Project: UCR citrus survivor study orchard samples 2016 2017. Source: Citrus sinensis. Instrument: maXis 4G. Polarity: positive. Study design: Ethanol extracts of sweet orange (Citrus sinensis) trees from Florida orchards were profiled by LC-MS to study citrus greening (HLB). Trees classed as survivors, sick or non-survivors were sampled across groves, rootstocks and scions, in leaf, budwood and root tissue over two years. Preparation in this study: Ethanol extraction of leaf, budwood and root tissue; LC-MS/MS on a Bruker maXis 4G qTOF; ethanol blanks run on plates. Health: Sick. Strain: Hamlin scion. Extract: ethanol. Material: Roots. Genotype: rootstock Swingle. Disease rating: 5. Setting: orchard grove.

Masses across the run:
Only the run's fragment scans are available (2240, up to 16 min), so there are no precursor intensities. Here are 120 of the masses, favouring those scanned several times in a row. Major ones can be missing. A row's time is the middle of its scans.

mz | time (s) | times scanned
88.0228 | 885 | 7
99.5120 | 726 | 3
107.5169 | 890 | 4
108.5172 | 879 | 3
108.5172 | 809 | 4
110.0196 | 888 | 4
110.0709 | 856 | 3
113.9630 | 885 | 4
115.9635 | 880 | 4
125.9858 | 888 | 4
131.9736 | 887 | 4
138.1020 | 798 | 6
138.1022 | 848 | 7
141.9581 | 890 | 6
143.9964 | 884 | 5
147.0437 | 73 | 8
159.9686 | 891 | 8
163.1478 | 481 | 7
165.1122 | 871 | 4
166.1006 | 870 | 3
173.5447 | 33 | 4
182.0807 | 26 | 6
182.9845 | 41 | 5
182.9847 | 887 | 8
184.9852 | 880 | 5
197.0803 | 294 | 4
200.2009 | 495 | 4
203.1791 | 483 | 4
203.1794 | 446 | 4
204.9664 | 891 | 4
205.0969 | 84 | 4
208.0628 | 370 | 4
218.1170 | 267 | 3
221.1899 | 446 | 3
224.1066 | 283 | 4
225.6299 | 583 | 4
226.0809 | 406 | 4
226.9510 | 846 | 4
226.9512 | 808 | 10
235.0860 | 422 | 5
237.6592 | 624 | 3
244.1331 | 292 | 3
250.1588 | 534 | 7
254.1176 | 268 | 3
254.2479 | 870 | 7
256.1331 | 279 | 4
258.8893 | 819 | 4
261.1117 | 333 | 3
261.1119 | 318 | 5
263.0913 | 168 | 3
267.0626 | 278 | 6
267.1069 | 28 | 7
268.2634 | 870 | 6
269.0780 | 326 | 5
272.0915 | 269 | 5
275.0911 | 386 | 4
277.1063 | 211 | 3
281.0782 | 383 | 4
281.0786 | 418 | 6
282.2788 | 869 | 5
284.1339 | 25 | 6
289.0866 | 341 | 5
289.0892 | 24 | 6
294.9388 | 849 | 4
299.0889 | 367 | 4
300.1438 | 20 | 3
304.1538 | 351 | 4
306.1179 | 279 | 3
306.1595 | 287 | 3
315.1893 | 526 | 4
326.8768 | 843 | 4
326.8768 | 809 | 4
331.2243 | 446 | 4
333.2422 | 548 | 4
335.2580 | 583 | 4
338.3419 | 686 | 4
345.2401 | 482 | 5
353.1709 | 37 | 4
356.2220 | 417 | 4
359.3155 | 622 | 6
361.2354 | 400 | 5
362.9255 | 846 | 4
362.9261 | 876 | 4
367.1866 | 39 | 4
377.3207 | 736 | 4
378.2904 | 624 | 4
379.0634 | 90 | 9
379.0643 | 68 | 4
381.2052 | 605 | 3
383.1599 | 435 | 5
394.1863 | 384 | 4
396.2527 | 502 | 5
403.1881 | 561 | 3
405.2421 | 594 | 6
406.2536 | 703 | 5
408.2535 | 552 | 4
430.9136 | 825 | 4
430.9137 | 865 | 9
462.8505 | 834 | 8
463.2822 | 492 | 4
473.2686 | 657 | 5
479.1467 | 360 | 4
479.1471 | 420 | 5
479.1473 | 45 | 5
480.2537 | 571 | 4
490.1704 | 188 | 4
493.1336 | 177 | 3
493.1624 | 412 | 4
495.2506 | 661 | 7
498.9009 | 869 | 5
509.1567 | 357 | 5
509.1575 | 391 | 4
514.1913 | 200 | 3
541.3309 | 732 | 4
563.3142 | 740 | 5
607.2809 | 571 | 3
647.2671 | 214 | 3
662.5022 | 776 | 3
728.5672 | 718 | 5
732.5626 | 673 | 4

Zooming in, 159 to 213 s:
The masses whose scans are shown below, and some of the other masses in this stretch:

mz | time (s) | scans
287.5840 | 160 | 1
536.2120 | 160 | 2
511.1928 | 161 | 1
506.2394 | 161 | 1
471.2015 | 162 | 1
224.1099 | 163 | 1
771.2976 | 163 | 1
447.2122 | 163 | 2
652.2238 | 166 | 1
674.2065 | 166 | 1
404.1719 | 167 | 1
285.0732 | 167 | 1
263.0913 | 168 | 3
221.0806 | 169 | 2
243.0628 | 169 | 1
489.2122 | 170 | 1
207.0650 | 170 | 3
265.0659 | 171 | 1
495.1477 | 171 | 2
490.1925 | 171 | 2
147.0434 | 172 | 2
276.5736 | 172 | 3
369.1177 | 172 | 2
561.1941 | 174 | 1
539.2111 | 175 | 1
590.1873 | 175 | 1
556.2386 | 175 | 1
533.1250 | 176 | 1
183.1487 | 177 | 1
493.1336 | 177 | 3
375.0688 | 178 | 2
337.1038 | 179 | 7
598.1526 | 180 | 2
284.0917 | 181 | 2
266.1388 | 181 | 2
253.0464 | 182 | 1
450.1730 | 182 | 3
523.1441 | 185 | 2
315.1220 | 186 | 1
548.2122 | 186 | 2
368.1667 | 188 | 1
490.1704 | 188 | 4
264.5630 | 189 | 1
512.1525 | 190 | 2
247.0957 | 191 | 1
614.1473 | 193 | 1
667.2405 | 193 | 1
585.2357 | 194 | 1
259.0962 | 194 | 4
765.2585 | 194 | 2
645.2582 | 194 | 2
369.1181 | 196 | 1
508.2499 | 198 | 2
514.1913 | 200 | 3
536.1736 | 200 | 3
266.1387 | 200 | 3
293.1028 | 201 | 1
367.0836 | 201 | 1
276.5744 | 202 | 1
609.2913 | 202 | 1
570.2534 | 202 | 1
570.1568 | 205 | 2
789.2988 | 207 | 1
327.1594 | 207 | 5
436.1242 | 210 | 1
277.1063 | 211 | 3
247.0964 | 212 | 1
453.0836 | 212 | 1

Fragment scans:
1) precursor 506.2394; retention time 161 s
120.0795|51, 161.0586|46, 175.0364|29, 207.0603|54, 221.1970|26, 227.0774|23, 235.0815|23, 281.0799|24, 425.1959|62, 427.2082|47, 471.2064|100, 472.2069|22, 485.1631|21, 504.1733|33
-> Tentative composition C26H36NO9+. A better scan would help confirm this.

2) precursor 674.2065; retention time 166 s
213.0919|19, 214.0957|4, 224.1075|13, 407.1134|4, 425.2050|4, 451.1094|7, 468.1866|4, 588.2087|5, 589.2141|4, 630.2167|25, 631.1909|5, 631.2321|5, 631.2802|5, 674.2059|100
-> Mass differences fit CO2 to 630.2167, C3H2O3 to 588.2087.

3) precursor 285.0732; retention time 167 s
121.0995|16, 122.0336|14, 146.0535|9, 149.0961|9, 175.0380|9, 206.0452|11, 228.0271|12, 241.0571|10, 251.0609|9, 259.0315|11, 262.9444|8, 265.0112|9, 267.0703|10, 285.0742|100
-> Composition C14H14NaO5+; not identified further. Another ion of the same compound would help confirm this.

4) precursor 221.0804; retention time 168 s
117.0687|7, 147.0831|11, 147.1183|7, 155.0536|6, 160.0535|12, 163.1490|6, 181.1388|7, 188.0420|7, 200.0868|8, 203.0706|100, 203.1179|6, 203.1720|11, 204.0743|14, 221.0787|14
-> C12H13O4+; most likely C12H12O4 as [M+H]+. No structure assigned.
Annotated peaks:
  221.0787 C12H13O4+ precursor
  203.0706 C12H11O3+ (loss of H2O)
  117.0687 C9H9+

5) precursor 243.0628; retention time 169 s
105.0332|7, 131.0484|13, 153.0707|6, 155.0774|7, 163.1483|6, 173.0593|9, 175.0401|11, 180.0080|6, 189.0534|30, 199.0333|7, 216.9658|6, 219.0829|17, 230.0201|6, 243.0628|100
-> Appears at about the same time as scan 4, and the two masses fit one molecule, C12H12O4, as [M+H]+ there and [M+Na]+ here. So this ion is probably C12H12NaO4+.

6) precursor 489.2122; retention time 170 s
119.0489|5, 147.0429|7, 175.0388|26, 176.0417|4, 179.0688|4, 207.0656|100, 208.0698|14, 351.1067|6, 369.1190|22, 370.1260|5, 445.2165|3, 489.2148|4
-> Tentative composition C26H33O9+. Another ion of the same compound would help confirm this.
Annotated peaks:
  489.2148 C26H33O9+ precursor
  369.1190 C17H21O9+
  351.1067 C17H19O8+
  207.0656 C11H11O4+
  175.0388 C10H7O3+
  147.0429 C9H7O2+
  119.0489 C8H7O+

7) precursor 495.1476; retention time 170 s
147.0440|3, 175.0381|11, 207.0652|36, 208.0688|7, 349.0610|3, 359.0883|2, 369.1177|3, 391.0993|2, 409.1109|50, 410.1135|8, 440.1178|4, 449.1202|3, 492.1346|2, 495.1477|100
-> Likely COc1cc(C=CC(=O)OCC2OC(OC(C)(C)C(=O)O)C(O)C(O)C2O)cc(OC)c1O or a close isomer (C21H28O12, [M+Na]+). Likely class: Cinnamic acids and derivatives.
Annotated peaks:
  207.0652 C11H11O4+
  175.0381 C10H7O3+
  147.0440 C9H7O2+

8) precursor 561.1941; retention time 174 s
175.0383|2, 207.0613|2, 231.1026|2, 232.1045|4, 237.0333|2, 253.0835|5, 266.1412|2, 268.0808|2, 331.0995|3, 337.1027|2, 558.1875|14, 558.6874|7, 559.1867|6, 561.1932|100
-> Tentative composition C26H34NaO12+.

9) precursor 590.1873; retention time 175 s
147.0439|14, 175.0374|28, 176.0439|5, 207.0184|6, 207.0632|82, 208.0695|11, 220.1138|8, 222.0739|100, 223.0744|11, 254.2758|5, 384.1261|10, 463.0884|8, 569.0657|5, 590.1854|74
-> C28H32NO13+; most likely C28H31NO13 as [M+H]+. No structure assigned.
Annotated peaks:
  590.1854 C28H32NO13+ precursor
  463.0884 C21H19O12+
  384.1261 C17H22NO9+
  222.0739 C11H12NO4+
  207.0632 C11H11O4+
  175.0374 C10H7O3+
  147.0439 C9H7O2+

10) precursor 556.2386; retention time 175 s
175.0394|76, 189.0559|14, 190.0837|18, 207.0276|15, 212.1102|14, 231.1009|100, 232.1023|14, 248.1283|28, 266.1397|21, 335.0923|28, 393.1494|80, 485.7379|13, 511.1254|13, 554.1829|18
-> Tentative composition C26H38NO12+.
Annotated peaks:
  266.1397 C14H20NO4+
  248.1283 C14H18NO3+
  231.1009 C14H15O3+
  207.0276 C10H7O5+
  189.0559 C11H9O3+
  175.0394 C10H7O3+

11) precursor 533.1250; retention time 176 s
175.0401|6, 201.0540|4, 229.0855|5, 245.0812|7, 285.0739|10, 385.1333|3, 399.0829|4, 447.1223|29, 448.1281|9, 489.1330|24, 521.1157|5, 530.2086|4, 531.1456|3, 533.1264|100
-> Tentative composition C23H26NaO13+.
Annotated peaks:
  533.1264 C23H26NaO13+ precursor
  489.1330 C22H26NaO11+ (loss of CO2)
  447.1223 C20H24NaO10+ (loss of C3H2O3)
  245.0812 C14H13O4+
  229.0855 C14H13O3+
  201.0540 C12H9O3+
  175.0401 C10H7O3+

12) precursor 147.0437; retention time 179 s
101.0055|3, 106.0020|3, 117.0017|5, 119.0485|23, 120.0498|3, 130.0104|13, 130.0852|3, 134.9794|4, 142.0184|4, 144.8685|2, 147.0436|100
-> Tentative composition C9H7O2+.

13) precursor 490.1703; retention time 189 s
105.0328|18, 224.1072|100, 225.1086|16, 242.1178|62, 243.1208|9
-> Tentative composition C24H28NO10+.
Annotated peaks:
  242.1178 C15H16NO2+
  224.1072 C15H14NO+
  105.0328 C7H5O+

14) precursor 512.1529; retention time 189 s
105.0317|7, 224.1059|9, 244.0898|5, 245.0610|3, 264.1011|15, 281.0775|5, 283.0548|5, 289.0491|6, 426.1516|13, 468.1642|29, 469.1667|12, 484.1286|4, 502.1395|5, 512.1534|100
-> C24H27NNaO10+; most likely C24H27NO10 as [M+Na]+. No structure assigned. A better scan would help confirm this.
Annotated peaks:
  512.1534 C24H27NNaO10+ precursor
  468.1642 C23H27NNaO8+ (loss of CO2)
  426.1516 C21H25NNaO7+ (loss of C3H2O3)
  289.0491 C16H10NaO4+
  283.0548 C14H12NaO5+
  281.0775 C15H14NaO4+
  105.0317 C5H6NaO+

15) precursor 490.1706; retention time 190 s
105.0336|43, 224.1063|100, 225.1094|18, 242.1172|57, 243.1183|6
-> Comes out with scan 14, and the two masses fit one molecule, C24H27NO10, as [M+Na]+ there and [M+H]+ here. The ion is then C24H28NO10+.
Annotated peaks:
  242.1172 C15H16NO2+
  224.1063 C15H14NO+
  105.0336 C7H5O+

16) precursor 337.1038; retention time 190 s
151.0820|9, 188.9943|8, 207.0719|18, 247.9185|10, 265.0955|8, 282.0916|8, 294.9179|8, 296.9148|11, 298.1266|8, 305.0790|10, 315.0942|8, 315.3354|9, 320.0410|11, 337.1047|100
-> Tentative composition C20H17O5+. A better scan would help confirm this.

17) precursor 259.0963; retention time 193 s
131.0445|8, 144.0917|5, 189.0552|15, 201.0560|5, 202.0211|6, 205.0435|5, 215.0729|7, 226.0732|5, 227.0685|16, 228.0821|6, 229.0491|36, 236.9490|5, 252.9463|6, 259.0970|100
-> Composition C15H15O4+; not identified further.

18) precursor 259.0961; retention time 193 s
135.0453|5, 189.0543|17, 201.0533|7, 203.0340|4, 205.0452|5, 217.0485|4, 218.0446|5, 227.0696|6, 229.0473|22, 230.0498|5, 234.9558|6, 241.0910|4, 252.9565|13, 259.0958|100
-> Composition C15H15O4+; not identified further.

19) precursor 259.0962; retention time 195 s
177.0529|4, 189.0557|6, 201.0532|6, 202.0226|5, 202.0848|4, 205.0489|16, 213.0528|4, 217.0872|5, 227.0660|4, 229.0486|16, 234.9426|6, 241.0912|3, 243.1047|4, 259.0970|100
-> Composition C15H15O4+; not identified further.

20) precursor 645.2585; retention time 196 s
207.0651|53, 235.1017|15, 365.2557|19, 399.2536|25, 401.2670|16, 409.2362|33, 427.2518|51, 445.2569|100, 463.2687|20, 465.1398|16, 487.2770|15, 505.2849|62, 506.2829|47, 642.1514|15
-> C30H45O13S+; most likely C30H44O13S as [M+H]+. No structure assigned. A better scan would help confirm this.
Annotated peaks:
  401.2670 C25H37O4+
  365.2557 C18H37O7+
  207.0651 C11H11O4+

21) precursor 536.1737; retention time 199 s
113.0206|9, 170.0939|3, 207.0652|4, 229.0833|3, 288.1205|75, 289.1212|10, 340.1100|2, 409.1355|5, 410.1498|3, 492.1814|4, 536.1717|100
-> Tentative composition C23H31NNaO12+.
Annotated peaks:
  536.1717 C23H31NNaO12+ precursor
  492.1814 C22H31NNaO10+ (loss of CO2)
  409.1355 C16H25O12+
  207.0652 C11H11O4+
  170.0939 C10H13NNa+
  113.0206 C3H6NaO3+

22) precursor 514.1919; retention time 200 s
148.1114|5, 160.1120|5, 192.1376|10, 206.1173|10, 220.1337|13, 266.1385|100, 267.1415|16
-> Tentative composition C23H32NO12+. Another ion of the same compound would help confirm this.
Annotated peaks:
  266.1385 C14H20NO4+
  220.1337 C13H18NO2+
  206.1173 C12H16NO2+
  192.1376 C12H18NO+
  160.1120 C11H14N+
  148.1114 C10H14N+

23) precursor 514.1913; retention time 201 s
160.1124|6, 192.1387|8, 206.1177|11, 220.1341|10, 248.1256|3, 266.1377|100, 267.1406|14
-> Tentative composition C23H32NO12+. Another ion of the same compound would help confirm this.
Annotated peaks:
  266.1377 C14H20NO4+
  220.1341 C13H18NO2+
  206.1177 C12H16NO2+
  192.1387 C12H18NO+
  160.1124 C11H14N+

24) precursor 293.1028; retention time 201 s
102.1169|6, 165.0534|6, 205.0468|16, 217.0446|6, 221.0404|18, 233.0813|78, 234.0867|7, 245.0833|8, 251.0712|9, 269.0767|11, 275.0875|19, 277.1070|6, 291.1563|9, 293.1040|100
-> C15H17O6+; most likely C15H16O6 as [M+H]+. No structure assigned.

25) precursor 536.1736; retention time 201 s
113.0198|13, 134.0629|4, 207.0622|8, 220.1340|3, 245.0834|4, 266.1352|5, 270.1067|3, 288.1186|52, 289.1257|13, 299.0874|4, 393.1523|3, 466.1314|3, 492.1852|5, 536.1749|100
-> Tentative composition C23H31NNaO12+. A better scan would help confirm this.
Annotated peaks:
  536.1749 C23H31NNaO12+ precursor
  492.1852 C22H31NNaO10+ (loss of CO2)
  299.0874 C15H16NaO5+
  288.1186 C14H19NNaO4+
  266.1352 C12H21NNaO4+
  220.1340 C13H18NO2+
  207.0622 C9H12NaO4+
  113.0198 C3H6NaO3+

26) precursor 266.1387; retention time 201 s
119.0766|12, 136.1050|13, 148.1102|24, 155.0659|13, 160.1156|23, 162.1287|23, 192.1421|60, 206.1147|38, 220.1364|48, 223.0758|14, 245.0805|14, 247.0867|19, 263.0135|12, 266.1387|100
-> Composition C14H20NO4+; not identified further.

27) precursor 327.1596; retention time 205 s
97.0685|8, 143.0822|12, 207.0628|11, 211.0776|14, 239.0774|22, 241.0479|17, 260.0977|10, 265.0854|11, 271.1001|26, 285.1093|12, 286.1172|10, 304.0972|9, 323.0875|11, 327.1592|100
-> Tentative composition C20H23O4+.

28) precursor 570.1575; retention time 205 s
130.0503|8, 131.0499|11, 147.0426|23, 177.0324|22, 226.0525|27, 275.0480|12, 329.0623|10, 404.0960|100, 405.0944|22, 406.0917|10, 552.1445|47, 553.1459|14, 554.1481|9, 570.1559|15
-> Tentative formulas, best first: C32H28NO7S+, score 0.33. Mass differences fit H2O to 552.1445.

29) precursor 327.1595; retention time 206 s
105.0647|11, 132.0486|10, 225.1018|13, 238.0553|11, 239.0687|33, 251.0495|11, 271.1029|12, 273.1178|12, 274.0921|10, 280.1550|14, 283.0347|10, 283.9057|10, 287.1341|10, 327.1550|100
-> Small ions: 105.0647 C3H9N2O2+.

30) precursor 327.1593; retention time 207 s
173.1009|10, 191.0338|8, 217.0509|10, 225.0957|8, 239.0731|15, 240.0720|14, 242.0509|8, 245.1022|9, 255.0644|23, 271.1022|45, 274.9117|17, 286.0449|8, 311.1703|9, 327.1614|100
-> Tentative composition C20H23O4+.

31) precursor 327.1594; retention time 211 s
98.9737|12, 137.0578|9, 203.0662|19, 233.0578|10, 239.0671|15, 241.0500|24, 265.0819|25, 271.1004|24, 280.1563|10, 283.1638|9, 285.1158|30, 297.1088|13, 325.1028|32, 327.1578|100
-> Tentative composition C20H23O4+. Much of the strong signal is not assigned to this ion.

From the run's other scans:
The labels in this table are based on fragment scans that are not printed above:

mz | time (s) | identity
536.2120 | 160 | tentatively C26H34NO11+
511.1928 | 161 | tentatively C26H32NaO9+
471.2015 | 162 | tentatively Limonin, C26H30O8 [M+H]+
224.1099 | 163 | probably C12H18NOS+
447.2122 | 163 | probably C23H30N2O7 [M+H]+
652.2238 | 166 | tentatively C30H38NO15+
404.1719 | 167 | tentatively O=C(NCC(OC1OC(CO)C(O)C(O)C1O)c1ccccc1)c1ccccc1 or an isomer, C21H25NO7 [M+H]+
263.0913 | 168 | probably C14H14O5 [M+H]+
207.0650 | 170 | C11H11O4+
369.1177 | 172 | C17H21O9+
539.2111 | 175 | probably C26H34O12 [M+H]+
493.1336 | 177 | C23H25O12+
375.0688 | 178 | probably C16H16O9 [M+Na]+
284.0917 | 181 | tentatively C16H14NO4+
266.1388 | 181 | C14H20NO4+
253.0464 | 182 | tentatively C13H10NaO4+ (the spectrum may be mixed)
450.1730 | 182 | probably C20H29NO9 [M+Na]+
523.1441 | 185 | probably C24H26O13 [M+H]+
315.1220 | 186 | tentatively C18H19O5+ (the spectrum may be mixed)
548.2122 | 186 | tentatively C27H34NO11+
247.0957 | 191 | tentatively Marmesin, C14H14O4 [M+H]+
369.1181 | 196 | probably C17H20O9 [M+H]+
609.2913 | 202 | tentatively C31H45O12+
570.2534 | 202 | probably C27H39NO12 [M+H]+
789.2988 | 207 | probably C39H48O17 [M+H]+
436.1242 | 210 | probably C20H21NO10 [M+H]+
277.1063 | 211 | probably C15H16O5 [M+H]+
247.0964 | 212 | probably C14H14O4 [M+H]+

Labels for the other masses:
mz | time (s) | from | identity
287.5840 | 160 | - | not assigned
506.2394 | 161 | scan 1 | tentatively C26H36NO9+
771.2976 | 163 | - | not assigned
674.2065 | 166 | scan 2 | not assigned
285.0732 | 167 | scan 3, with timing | probably [M+Na]+ of the molecule that gives 263.0913 (C14H14O5)
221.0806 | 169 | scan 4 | probably C12H12O4 [M+H]+
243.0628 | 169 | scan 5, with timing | probably [M+Na]+ of the molecule that gives 221.0806 (C12H12O4)
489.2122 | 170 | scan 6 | tentatively C26H33O9+
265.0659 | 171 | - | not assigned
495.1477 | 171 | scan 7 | likely COc1cc(C=CC(=O)OCC2OC(OC(C)(C)C(=O)O)C(O)C(O)C2O)cc(OC)c1O or an isomer, C21H28O12 [M+Na]+
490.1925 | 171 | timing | probably [M+NH4]+ of the molecule that gives 495.1477 (C21H28O12)
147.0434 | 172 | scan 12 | tentatively C9H7O2+
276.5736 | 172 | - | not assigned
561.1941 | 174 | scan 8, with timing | probably [M+Na]+ of the molecule that gives 539.2111 (C26H34O12)
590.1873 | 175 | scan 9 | probably C28H31NO13 [M+H]+
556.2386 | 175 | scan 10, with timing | probably [M+NH4]+ of the molecule that gives 539.2111 (C26H34O12)
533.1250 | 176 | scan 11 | tentatively C23H26NaO13+
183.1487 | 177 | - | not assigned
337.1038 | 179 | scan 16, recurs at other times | tentatively C20H17O5+ (perhaps background, or a peak's tail)
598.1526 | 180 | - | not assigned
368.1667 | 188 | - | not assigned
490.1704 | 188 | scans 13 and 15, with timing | probably [M+H]+ of the molecule that gives 512.1525 (C24H27NO10)
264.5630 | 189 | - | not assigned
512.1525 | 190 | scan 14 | probably C24H27NO10 [M+Na]+
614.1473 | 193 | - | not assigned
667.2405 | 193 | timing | probably [M+Na]+ of the molecule that gives 645.2582 (C30H44O13S)
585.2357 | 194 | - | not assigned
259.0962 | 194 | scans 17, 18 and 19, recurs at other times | probably C15H15O4+ (perhaps background, or a peak's tail)
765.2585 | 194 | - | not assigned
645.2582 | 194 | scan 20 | probably C30H44O13S [M+H]+
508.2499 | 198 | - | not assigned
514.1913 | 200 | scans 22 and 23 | tentatively C23H32NO12+
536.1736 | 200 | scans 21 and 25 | tentatively C23H31NNaO12+
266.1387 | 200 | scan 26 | probably C14H20NO4+
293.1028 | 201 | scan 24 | probably C15H16O6 [M+H]+
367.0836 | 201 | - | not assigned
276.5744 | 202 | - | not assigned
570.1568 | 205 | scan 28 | not assigned
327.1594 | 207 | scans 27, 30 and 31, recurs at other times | tentatively C20H23O4+ (perhaps background, or a peak's tail)
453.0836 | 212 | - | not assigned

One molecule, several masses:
- At 168 s, 2 masses probably come from one molecule, C14H14O5: 263.0913 [M+H]+ and 285.0732 [M+Na]+.
- At 169 s, 2 masses probably come from one molecule, C12H12O4: 221.0806 [M+H]+ and 243.0628 [M+Na]+.
- At 171 s, 2 masses probably come from one molecule, likely COc1cc(C=CC(=O)OCC2OC(OC(C)(C)C(=O)O)C(O)C(O)C2O)cc(OC)c1O or an isomer (C21H28O12): 495.1477 [M+Na]+ and 490.1925 [M+NH4]+.
- At 175 s, 3 masses probably come from one molecule, C26H34O12: 539.2111 [M+H]+, 561.1941 [M+Na]+ and 556.2386 [M+NH4]+.
- At 190 s, 2 masses probably come from one molecule, C24H27NO10: 512.1525 [M+Na]+ and 490.1704 [M+H]+.
- At 194 s, 2 masses probably come from one molecule, C30H44O13S: 645.2582 [M+H]+ and 667.2405 [M+Na]+.